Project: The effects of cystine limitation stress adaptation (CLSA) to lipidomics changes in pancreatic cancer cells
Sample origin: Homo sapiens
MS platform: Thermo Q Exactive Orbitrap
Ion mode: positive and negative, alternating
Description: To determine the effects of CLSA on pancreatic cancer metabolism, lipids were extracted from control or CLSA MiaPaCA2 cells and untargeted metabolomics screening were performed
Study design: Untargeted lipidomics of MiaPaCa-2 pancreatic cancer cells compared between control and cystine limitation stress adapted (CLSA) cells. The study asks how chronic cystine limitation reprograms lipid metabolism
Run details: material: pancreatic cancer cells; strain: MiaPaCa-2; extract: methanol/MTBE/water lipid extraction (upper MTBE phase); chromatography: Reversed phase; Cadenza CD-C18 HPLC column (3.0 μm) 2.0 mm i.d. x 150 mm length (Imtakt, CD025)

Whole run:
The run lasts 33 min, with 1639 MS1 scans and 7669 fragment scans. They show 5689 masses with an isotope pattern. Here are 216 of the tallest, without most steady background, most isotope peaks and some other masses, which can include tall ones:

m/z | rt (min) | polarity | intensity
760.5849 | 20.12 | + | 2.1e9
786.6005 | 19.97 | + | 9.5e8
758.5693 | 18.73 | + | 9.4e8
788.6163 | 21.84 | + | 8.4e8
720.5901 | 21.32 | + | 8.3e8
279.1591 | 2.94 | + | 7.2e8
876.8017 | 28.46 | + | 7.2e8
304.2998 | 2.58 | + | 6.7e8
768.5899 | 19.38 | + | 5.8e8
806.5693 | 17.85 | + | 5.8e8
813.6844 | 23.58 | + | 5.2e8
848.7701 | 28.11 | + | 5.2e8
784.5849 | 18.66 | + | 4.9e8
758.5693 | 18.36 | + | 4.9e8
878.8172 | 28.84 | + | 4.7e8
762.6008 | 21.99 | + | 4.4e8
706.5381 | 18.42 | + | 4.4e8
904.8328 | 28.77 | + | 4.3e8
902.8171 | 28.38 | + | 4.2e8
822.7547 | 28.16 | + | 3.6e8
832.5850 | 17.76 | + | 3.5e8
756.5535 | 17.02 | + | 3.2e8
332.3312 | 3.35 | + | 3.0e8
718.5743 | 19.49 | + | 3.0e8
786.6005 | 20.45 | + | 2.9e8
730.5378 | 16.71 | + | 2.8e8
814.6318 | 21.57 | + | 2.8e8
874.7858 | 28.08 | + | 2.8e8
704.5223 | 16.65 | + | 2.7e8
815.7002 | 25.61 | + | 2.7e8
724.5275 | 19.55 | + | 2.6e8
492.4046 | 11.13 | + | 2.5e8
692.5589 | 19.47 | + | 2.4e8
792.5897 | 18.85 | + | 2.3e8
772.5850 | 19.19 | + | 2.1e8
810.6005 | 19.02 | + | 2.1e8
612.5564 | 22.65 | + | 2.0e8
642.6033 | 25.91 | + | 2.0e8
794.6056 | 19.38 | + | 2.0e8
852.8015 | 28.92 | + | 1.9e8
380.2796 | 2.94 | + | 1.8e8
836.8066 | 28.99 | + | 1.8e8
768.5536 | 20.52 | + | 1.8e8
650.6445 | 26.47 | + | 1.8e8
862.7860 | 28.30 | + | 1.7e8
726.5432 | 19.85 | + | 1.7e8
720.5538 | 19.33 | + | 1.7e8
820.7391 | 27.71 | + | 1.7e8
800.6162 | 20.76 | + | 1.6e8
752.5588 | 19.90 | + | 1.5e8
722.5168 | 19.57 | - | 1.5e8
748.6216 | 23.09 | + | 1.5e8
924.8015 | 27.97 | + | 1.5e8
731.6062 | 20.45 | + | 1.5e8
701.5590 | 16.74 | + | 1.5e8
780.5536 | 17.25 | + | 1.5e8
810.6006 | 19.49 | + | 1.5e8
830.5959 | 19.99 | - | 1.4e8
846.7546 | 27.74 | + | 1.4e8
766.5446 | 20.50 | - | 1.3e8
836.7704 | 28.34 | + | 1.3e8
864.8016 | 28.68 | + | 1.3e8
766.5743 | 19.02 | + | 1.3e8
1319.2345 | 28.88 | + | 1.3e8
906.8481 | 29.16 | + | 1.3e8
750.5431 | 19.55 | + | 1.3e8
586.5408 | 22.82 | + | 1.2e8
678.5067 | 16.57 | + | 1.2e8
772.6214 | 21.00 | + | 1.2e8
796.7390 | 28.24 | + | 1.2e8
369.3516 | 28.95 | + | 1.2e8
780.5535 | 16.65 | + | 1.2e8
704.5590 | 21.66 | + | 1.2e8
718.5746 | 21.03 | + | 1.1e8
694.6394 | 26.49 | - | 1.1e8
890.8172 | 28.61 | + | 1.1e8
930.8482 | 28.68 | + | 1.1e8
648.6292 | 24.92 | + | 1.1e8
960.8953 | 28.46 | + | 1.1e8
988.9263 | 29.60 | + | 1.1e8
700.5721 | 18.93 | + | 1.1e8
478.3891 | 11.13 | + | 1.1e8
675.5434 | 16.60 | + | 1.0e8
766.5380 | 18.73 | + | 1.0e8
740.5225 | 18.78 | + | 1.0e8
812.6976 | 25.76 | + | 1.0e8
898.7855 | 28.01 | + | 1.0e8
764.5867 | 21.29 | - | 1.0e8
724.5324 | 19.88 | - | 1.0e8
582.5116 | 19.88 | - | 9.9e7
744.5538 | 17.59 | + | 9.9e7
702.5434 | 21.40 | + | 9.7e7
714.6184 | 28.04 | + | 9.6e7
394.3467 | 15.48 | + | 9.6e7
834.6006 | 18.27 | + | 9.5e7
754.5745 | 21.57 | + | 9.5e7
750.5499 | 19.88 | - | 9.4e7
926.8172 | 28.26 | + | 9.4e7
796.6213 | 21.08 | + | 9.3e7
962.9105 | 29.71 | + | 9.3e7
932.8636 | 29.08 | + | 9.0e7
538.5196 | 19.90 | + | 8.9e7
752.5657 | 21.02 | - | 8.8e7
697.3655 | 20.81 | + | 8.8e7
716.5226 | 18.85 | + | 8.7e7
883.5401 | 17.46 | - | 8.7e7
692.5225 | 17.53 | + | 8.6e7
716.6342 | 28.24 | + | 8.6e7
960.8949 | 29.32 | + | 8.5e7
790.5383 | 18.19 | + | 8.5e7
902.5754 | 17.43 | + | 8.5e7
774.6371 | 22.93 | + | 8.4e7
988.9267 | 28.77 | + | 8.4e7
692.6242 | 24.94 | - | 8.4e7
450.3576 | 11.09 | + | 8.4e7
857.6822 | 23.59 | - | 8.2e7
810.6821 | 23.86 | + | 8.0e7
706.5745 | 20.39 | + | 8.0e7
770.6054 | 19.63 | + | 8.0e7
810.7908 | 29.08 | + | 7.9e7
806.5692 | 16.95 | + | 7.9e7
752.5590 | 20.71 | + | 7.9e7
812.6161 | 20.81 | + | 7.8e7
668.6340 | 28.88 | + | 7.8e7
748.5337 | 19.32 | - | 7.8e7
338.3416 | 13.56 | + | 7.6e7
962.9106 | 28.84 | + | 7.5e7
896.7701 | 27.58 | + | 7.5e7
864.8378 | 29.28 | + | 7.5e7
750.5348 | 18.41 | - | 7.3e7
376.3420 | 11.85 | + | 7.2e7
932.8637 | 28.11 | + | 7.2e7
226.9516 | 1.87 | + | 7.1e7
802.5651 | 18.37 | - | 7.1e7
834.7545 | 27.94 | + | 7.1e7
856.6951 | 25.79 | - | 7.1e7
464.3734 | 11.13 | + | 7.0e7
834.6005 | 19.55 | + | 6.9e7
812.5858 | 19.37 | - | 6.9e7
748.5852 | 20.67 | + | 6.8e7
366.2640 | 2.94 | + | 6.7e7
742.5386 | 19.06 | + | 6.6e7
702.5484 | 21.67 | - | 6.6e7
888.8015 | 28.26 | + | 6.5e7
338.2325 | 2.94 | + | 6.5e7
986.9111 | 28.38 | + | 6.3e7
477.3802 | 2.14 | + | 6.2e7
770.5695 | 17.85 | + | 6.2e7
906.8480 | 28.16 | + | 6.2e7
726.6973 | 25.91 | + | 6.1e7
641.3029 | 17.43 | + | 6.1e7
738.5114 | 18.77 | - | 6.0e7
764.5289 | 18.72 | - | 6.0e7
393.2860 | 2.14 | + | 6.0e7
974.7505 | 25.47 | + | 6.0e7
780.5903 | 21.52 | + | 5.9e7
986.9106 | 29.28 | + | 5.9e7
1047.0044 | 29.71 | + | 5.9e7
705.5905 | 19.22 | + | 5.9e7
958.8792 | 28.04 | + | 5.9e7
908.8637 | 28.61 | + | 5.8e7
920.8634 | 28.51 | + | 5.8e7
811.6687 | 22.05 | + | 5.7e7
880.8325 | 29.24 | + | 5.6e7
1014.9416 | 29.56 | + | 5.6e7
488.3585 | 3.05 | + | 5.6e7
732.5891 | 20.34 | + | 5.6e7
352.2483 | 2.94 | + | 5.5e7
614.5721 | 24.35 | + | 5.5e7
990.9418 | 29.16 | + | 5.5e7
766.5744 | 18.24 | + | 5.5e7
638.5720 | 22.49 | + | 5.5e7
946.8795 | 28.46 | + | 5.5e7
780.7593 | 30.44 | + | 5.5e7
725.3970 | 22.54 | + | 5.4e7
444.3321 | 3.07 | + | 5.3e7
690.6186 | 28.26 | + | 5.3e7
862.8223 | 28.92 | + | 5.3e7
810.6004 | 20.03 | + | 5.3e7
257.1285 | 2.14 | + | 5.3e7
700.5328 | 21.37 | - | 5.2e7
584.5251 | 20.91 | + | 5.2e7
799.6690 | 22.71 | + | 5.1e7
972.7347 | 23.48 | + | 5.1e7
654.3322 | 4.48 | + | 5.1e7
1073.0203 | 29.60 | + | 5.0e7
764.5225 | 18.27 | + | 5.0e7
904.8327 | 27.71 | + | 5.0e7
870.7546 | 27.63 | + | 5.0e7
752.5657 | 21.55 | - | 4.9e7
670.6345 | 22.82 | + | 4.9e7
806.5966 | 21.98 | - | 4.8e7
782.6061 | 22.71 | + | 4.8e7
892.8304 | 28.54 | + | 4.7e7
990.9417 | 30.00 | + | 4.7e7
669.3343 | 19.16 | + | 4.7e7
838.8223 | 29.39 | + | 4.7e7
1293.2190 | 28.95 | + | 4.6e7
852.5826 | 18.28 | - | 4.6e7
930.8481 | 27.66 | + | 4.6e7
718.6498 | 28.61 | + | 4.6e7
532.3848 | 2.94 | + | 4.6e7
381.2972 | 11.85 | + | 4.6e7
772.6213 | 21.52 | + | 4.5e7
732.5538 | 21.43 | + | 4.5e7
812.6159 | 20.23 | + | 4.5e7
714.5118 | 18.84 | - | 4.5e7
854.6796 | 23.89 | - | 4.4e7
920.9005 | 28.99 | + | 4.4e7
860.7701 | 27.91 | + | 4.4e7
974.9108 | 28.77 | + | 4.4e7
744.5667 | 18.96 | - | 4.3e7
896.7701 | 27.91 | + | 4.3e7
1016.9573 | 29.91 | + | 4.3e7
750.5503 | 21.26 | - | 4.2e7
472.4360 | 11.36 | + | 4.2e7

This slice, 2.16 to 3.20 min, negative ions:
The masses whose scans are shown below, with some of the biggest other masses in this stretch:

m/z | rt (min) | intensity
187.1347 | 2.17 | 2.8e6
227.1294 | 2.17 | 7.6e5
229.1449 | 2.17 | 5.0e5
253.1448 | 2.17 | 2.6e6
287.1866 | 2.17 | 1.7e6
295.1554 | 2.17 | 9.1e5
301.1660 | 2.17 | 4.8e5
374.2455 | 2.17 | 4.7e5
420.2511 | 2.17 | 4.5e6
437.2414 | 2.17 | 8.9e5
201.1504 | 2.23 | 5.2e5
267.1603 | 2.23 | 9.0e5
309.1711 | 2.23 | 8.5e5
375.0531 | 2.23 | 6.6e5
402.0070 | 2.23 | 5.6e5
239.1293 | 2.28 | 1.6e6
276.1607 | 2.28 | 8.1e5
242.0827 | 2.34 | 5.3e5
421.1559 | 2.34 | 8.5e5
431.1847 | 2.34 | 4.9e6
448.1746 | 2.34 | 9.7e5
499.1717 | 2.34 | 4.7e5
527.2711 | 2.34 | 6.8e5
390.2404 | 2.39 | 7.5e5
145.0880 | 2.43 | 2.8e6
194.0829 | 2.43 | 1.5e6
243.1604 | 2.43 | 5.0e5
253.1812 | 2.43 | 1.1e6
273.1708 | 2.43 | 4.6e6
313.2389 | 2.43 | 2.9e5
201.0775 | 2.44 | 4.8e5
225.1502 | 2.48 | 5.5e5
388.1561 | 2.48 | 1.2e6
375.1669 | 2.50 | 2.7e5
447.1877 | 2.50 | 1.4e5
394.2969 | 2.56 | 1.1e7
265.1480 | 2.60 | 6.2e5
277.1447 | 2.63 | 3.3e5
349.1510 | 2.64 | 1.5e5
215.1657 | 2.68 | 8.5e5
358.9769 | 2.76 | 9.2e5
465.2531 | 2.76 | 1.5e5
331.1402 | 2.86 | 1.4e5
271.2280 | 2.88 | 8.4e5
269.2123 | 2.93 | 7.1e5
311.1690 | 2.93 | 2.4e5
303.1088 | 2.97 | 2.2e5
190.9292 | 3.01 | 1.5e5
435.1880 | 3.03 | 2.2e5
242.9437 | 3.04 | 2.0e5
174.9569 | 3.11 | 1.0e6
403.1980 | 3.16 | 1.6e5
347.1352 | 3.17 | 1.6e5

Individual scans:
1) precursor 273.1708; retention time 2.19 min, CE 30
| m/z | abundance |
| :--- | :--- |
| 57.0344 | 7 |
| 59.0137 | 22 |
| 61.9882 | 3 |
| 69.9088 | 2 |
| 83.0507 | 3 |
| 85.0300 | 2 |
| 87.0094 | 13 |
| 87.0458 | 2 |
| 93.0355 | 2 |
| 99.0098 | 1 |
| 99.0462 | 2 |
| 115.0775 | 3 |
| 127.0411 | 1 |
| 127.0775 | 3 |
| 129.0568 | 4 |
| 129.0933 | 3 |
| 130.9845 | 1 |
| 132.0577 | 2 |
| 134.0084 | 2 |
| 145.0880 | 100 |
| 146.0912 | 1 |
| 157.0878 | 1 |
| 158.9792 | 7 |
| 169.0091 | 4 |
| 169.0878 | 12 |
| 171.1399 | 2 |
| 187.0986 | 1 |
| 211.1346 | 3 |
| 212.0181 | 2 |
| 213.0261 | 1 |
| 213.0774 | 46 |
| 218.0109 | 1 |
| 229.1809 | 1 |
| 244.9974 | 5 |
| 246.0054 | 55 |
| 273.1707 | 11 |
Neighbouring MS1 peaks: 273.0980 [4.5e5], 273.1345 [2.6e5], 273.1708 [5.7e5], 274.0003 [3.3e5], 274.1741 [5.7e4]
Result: Composition C14H25O5-; not identified further.
Annotated peaks:
  273.1707: C14H25O5- (precursor)
  169.0878: C9H13O3-
  145.0880: C7H13O3-
  87.0094: C3H3O3-
  59.0137: C2H3O2-
  57.0344: C3H5O-

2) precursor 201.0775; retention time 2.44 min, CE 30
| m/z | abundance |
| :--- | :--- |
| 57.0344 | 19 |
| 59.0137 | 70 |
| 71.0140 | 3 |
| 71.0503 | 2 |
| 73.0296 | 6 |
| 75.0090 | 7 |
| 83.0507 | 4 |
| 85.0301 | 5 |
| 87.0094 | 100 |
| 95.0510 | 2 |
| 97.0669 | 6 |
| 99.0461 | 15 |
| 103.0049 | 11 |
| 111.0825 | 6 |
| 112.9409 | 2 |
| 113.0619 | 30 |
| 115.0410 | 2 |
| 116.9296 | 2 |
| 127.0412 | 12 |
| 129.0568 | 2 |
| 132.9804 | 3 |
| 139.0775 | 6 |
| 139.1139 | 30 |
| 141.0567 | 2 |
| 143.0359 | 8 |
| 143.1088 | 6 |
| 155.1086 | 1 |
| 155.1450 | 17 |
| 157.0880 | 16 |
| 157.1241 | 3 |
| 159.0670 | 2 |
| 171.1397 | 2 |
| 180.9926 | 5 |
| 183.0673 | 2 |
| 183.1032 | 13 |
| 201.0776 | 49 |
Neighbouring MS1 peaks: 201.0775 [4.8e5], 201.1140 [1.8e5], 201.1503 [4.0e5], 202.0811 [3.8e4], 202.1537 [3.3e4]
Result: Best ion formula, uncertain: C9H13O5-. The spectrum may be mixed.
Annotated peaks:
  201.0776: C9H13O5- (precursor)
  157.0880: C8H13O3- loss of CO2
  143.0359: C6H7O4- loss of C3H6O
  139.0775: C8H11O2- loss of CH2O3
  111.0825: C7H11O- loss of C2H2O4
  99.0461: C5H7O2-
  97.0669: C6H9O-
  87.0094: C3H3O3-
  85.0301: C4H5O2-
  83.0507: C5H7O-
  75.0090: C2H3O3-
  73.0296: C3H5O2-
  59.0137: C2H3O2-
  57.0344: C3H5O-

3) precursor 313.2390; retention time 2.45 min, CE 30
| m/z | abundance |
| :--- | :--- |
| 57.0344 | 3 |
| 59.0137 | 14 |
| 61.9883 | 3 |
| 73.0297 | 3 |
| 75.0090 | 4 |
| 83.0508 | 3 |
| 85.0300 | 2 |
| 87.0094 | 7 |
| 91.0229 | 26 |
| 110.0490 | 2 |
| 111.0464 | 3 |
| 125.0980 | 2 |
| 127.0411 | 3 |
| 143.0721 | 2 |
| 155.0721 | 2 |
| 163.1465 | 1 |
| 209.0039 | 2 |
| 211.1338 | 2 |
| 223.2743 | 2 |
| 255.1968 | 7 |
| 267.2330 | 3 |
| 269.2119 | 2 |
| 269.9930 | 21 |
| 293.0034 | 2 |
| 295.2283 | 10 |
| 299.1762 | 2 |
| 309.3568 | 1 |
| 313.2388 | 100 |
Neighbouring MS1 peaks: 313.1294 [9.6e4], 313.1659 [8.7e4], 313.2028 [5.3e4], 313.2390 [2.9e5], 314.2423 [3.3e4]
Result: Best ion formula, uncertain: C18H33O4-.
Annotated peaks:
  313.2388: C18H33O4- (precursor)
  295.2283: C18H31O3- loss of H2O
  269.2119: C16H29O3- loss of C2H4O
  267.2330: C17H31O2- loss of CH2O2
  255.1968: C15H27O3- loss of C3H6O
  211.1338: C12H19O3-
  155.0721: C8H11O3-
  143.0721: C7H11O3-
  127.0411: C6H7O3-
  125.0980: C8H13O-
  87.0094: C3H3O3-
  85.0300: C4H5O2-
  83.0508: C5H7O-
  75.0090: C2H3O3-
  73.0297: C3H5O2-
  59.0137: C2H3O2-
  57.0344: C3H5O-

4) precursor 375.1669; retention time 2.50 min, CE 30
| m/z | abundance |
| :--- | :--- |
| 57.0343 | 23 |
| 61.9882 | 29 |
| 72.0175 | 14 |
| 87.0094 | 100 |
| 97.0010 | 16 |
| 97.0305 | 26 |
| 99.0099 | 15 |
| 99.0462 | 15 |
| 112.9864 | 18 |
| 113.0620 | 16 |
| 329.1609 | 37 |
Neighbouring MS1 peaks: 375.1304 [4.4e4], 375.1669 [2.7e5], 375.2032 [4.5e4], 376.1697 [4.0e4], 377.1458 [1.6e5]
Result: Precursor loses CH2O2 to 329.1609. By mass alone: 87.0094 C3H3O3-, 57.0343 C3H5O-.

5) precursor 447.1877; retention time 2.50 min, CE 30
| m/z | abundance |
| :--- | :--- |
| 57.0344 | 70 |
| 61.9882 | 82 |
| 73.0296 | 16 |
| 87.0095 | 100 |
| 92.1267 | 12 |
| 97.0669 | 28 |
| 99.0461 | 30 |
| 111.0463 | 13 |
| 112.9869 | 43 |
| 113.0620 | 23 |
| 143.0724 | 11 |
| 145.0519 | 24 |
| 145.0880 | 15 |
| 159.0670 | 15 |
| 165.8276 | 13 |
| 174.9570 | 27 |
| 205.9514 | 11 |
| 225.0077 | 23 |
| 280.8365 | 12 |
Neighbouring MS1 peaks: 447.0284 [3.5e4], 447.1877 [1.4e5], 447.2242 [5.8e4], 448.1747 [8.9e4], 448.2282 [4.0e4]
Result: By mass alone: 145.0880 C7H13O3-, 87.0095 C3H3O3-, 73.0296 C3H5O2-, 57.0344 C3H5O-.

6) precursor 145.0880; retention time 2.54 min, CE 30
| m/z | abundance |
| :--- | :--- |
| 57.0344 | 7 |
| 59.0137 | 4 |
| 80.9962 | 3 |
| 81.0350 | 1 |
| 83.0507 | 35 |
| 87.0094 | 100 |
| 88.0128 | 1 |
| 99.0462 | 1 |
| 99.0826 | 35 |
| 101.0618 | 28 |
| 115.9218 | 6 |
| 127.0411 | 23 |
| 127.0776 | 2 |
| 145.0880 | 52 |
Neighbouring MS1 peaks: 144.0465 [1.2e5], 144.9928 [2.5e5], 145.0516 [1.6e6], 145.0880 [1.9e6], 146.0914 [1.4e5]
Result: Best ion formula, uncertain: C7H13O3-. The spectrum may be mixed.
Annotated peaks:
  145.0880: C7H13O3- (precursor)
  101.0618: C5H9O2- loss of C2H4O
  99.0826: C6H11O- loss of CH2O2
  87.0094: C3H3O3- loss of C4H10
  83.0507: C5H7O- loss of C2H6O2
  57.0344: C3H5O- loss of C4H8O2

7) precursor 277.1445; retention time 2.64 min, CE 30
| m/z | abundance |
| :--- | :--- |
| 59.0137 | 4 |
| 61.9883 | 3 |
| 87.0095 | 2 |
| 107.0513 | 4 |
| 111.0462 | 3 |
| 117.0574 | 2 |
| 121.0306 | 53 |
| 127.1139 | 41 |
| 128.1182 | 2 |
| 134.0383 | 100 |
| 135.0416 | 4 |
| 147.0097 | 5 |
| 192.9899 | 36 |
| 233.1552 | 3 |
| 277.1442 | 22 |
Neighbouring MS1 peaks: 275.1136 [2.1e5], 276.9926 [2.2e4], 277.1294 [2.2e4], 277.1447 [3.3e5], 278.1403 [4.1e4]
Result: Composition C16H21O4-; not identified further. This scan alone may not settle the call.
Annotated peaks:
  277.1442: C16H21O4- (precursor)
  134.0383: C8H6O2-•
  127.1139: C8H15O-
  121.0306: C7H5O2-

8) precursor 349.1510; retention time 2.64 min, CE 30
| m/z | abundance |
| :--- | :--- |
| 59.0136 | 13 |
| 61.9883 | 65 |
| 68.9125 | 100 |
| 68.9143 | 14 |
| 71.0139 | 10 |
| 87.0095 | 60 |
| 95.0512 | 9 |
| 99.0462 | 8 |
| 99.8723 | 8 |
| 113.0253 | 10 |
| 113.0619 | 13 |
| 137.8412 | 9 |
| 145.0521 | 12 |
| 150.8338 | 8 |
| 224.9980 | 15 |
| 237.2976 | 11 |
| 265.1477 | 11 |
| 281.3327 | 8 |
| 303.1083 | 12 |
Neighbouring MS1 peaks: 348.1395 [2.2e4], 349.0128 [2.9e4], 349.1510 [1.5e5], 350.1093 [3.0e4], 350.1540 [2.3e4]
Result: Best ion formula, uncertain: C15H25O9-. Much of the strong signal is not assigned to this ion.

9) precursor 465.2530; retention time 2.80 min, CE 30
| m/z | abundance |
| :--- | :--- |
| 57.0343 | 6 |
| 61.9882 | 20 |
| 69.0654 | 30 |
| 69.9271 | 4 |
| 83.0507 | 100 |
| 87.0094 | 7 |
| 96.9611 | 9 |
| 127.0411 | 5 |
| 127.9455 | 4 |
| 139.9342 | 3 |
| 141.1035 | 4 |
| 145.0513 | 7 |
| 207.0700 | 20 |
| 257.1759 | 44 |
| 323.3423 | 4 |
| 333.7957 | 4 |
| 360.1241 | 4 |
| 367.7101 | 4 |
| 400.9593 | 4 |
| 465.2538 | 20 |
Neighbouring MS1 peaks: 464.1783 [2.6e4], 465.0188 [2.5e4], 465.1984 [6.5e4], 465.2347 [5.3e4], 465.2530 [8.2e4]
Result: By mass alone: 87.0094 C3H3O3-, 83.0507 C5H7O-, 57.0343 C3H5O-. The spectrum may be mixed.

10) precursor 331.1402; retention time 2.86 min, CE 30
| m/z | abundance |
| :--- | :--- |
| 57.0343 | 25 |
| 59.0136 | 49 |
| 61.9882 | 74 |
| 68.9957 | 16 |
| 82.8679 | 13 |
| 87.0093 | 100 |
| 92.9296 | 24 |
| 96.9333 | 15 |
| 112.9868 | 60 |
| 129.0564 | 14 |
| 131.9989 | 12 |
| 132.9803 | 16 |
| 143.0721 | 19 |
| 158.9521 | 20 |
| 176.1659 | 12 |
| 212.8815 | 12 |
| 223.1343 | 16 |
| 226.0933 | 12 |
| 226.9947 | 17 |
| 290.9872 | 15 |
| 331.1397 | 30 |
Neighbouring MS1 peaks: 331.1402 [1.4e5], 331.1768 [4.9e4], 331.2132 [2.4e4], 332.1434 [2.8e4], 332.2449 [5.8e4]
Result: By mass alone: 143.0721 C7H11O3-, 129.0564 C6H9O3-, 87.0093 C3H3O3-, 59.0136 C2H3O2-, 57.0343 C3H5O-.

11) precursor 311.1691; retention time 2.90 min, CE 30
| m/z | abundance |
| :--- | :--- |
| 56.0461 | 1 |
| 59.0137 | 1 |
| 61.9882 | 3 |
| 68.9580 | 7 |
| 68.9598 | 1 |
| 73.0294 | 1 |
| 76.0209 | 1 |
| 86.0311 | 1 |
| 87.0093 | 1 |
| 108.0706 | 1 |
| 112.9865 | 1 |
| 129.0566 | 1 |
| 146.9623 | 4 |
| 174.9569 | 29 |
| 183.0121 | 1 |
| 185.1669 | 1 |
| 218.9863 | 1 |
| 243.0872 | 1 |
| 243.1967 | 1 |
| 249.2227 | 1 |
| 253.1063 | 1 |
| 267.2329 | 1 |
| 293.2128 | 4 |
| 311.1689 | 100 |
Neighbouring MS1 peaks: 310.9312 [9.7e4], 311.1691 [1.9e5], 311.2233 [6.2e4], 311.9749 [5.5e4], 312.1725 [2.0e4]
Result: Best ion formula, uncertain: C17H27O3S-. The spectrum may be mixed.

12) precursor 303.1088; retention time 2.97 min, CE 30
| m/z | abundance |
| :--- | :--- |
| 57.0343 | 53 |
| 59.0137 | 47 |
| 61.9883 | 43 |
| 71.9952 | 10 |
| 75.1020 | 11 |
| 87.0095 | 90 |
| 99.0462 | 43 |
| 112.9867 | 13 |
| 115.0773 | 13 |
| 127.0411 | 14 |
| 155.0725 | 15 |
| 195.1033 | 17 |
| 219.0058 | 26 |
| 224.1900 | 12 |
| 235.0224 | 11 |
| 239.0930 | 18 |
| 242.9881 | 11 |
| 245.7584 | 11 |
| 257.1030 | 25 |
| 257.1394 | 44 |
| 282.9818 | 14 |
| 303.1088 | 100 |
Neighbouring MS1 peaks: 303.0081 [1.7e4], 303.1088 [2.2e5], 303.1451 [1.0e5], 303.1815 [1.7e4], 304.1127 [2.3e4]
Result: Formula candidates: C13H19O8- 0.86. Assuming C13H19O8-: assigned ions: 257.1030 C12H17O6-, 239.0930 C12H15O5-, 195.1033 C11H15O3-, 155.0725 C8H11O3-, 127.0411 C6H7O3-, 115.0773 C6H11O2-, 99.0462 C5H7O2-, 87.0095 C3H3O3-, 59.0137 C2H3O2-, 57.0343 C3H5O-. Precursor loses CH2O2 to 257.1030, CH2O2 + H2O to 239.0930.

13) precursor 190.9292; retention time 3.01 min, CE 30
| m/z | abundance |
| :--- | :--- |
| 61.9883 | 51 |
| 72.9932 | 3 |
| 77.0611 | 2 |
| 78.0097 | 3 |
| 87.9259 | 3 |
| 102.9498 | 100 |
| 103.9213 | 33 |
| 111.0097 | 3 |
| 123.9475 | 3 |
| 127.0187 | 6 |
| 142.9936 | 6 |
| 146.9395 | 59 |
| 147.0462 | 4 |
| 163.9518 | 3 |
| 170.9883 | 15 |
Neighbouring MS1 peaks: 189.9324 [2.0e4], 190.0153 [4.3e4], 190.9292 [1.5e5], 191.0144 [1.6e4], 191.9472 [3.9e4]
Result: Reads as inorganic or metal-containing ion.

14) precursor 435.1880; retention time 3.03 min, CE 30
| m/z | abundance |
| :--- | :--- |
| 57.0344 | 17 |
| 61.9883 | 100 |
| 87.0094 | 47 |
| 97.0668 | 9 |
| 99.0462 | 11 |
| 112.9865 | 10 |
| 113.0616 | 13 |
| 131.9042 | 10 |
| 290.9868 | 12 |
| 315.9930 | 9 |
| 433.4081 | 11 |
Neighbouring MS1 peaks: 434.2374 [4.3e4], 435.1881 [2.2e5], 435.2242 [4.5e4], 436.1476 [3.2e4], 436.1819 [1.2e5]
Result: Formula candidates: C20H27N4O7- 0.12. By mass alone: 113.0616 C6H9O2-, 97.0668 C6H9O-, 87.0094 C3H3O3-, 57.0344 C3H5O-.

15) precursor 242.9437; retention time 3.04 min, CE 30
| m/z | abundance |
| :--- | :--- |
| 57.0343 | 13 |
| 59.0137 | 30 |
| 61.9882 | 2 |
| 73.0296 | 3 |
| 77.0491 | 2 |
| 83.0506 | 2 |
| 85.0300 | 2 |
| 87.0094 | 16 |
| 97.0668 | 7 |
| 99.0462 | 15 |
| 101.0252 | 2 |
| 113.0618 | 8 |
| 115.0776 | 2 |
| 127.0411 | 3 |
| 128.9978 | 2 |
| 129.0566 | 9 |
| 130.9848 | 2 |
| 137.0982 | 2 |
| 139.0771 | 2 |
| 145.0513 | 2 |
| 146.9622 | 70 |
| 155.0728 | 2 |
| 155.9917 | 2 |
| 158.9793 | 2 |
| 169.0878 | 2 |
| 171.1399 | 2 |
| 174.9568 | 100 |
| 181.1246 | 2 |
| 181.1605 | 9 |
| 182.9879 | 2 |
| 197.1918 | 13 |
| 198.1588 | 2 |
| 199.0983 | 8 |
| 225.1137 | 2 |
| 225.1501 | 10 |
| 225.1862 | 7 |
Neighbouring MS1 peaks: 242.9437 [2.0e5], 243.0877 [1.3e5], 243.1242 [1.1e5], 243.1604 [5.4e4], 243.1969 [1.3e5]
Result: By mass alone: 59.0137 C2H3O2-. The spectrum may be mixed.

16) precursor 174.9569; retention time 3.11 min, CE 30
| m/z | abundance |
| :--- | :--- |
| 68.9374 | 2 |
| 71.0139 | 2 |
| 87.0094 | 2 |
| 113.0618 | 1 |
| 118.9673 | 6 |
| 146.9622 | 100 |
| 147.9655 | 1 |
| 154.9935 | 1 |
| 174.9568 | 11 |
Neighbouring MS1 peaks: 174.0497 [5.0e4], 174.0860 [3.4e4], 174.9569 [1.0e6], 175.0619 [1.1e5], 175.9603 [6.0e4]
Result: Reads as inorganic or metal-containing ion.

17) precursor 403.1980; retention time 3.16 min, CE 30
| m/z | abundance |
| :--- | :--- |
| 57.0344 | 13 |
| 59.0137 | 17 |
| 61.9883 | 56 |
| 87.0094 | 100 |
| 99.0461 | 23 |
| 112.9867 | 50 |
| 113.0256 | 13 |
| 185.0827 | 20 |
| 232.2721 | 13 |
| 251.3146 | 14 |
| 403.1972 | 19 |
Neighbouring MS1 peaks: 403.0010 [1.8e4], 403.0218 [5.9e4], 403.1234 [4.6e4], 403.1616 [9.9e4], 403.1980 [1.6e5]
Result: Best ion formula, uncertain: C19H31O9-. The call may need more than this one scan. The spectrum may be mixed.
Annotated peaks:
  403.1972: C19H31O9- (precursor)
  185.0827: C9H13O4-
  99.0461: C5H7O2-
  87.0094: C3H3O3-
  59.0137: C2H3O2-
  57.0344: C3H5O-

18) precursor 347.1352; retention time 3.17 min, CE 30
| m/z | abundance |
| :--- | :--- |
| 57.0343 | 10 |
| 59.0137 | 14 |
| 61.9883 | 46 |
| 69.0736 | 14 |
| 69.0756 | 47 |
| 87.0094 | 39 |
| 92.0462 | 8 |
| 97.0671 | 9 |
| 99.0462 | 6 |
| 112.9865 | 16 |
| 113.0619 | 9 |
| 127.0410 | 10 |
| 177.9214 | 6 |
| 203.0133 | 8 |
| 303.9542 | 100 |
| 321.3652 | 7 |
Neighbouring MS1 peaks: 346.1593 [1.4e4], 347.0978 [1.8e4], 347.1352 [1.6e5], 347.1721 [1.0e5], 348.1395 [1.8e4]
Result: Best ion formula, uncertain: C15H23O9-. Much of the strong signal is not assigned to this ion.

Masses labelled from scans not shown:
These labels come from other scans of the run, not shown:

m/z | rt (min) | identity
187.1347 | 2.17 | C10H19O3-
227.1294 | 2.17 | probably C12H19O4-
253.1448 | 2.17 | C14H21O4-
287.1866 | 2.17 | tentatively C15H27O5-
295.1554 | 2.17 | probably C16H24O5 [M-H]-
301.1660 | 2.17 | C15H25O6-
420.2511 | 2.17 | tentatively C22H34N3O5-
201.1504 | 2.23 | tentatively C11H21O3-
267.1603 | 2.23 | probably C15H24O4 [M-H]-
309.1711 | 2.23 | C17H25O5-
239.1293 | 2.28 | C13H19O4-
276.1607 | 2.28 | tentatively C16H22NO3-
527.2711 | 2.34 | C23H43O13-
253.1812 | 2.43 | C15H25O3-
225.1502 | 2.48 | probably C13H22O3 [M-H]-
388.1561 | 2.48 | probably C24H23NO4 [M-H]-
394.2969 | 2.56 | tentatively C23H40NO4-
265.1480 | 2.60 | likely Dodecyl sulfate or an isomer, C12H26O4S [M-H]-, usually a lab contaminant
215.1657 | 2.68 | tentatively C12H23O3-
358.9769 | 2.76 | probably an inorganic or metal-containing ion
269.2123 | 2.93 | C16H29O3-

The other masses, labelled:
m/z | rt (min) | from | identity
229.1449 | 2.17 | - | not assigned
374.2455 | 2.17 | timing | probably [M-H]- of the molecule that gives 420.2511 (tentatively C21H33N3O3)
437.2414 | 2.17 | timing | probably [M+NO3]- of the molecule that gives 420.2511 (tentatively C21H33N3O3)
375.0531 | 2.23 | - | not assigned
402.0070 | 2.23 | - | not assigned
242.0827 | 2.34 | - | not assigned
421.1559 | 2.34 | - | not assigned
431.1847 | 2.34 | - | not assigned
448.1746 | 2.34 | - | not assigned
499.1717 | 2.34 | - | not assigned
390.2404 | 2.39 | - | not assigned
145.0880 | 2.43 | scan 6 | tentatively C7H13O3- (the spectrum may be mixed)
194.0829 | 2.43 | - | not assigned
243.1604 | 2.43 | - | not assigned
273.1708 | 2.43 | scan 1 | C14H25O5-
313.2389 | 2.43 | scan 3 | tentatively C18H33O4-
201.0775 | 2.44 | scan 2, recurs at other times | tentatively C9H13O5- (the spectrum may be mixed) (perhaps background, or a peak's tail)
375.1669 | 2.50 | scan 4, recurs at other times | not assigned (perhaps background, or a peak's tail)
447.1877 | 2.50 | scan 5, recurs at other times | not assigned (perhaps background, or a peak's tail)
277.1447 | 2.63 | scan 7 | probably C16H21O4-
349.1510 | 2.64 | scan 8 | tentatively C15H25O9- (the spectrum may be mixed)
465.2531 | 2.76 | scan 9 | not assigned
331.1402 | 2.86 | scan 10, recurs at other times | not assigned (perhaps background, or a peak's tail)
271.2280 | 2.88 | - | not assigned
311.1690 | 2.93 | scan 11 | tentatively C17H27O3S- (the spectrum may be mixed)
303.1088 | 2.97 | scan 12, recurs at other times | not assigned (perhaps background, or a peak's tail)
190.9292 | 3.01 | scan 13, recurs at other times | probably an inorganic or metal-containing ion (perhaps background, or a peak's tail)
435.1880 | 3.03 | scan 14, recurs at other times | not assigned (perhaps background, or a peak's tail)
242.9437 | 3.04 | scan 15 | not assigned
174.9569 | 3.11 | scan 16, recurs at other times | probably an inorganic or metal-containing ion (perhaps background, or a peak's tail)
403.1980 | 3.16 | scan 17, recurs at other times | tentatively C19H31O9- (the spectrum may be mixed) (perhaps background, or a peak's tail)
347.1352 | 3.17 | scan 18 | tentatively C15H23O9- (the spectrum may be mixed)

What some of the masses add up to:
- At 2.17 min, 3 masses probably come from one molecule, C21H33N3O3: 420.2511 [M+HCOO]-, 374.2455 [M-H]- and 437.2414 [M+NO3]-.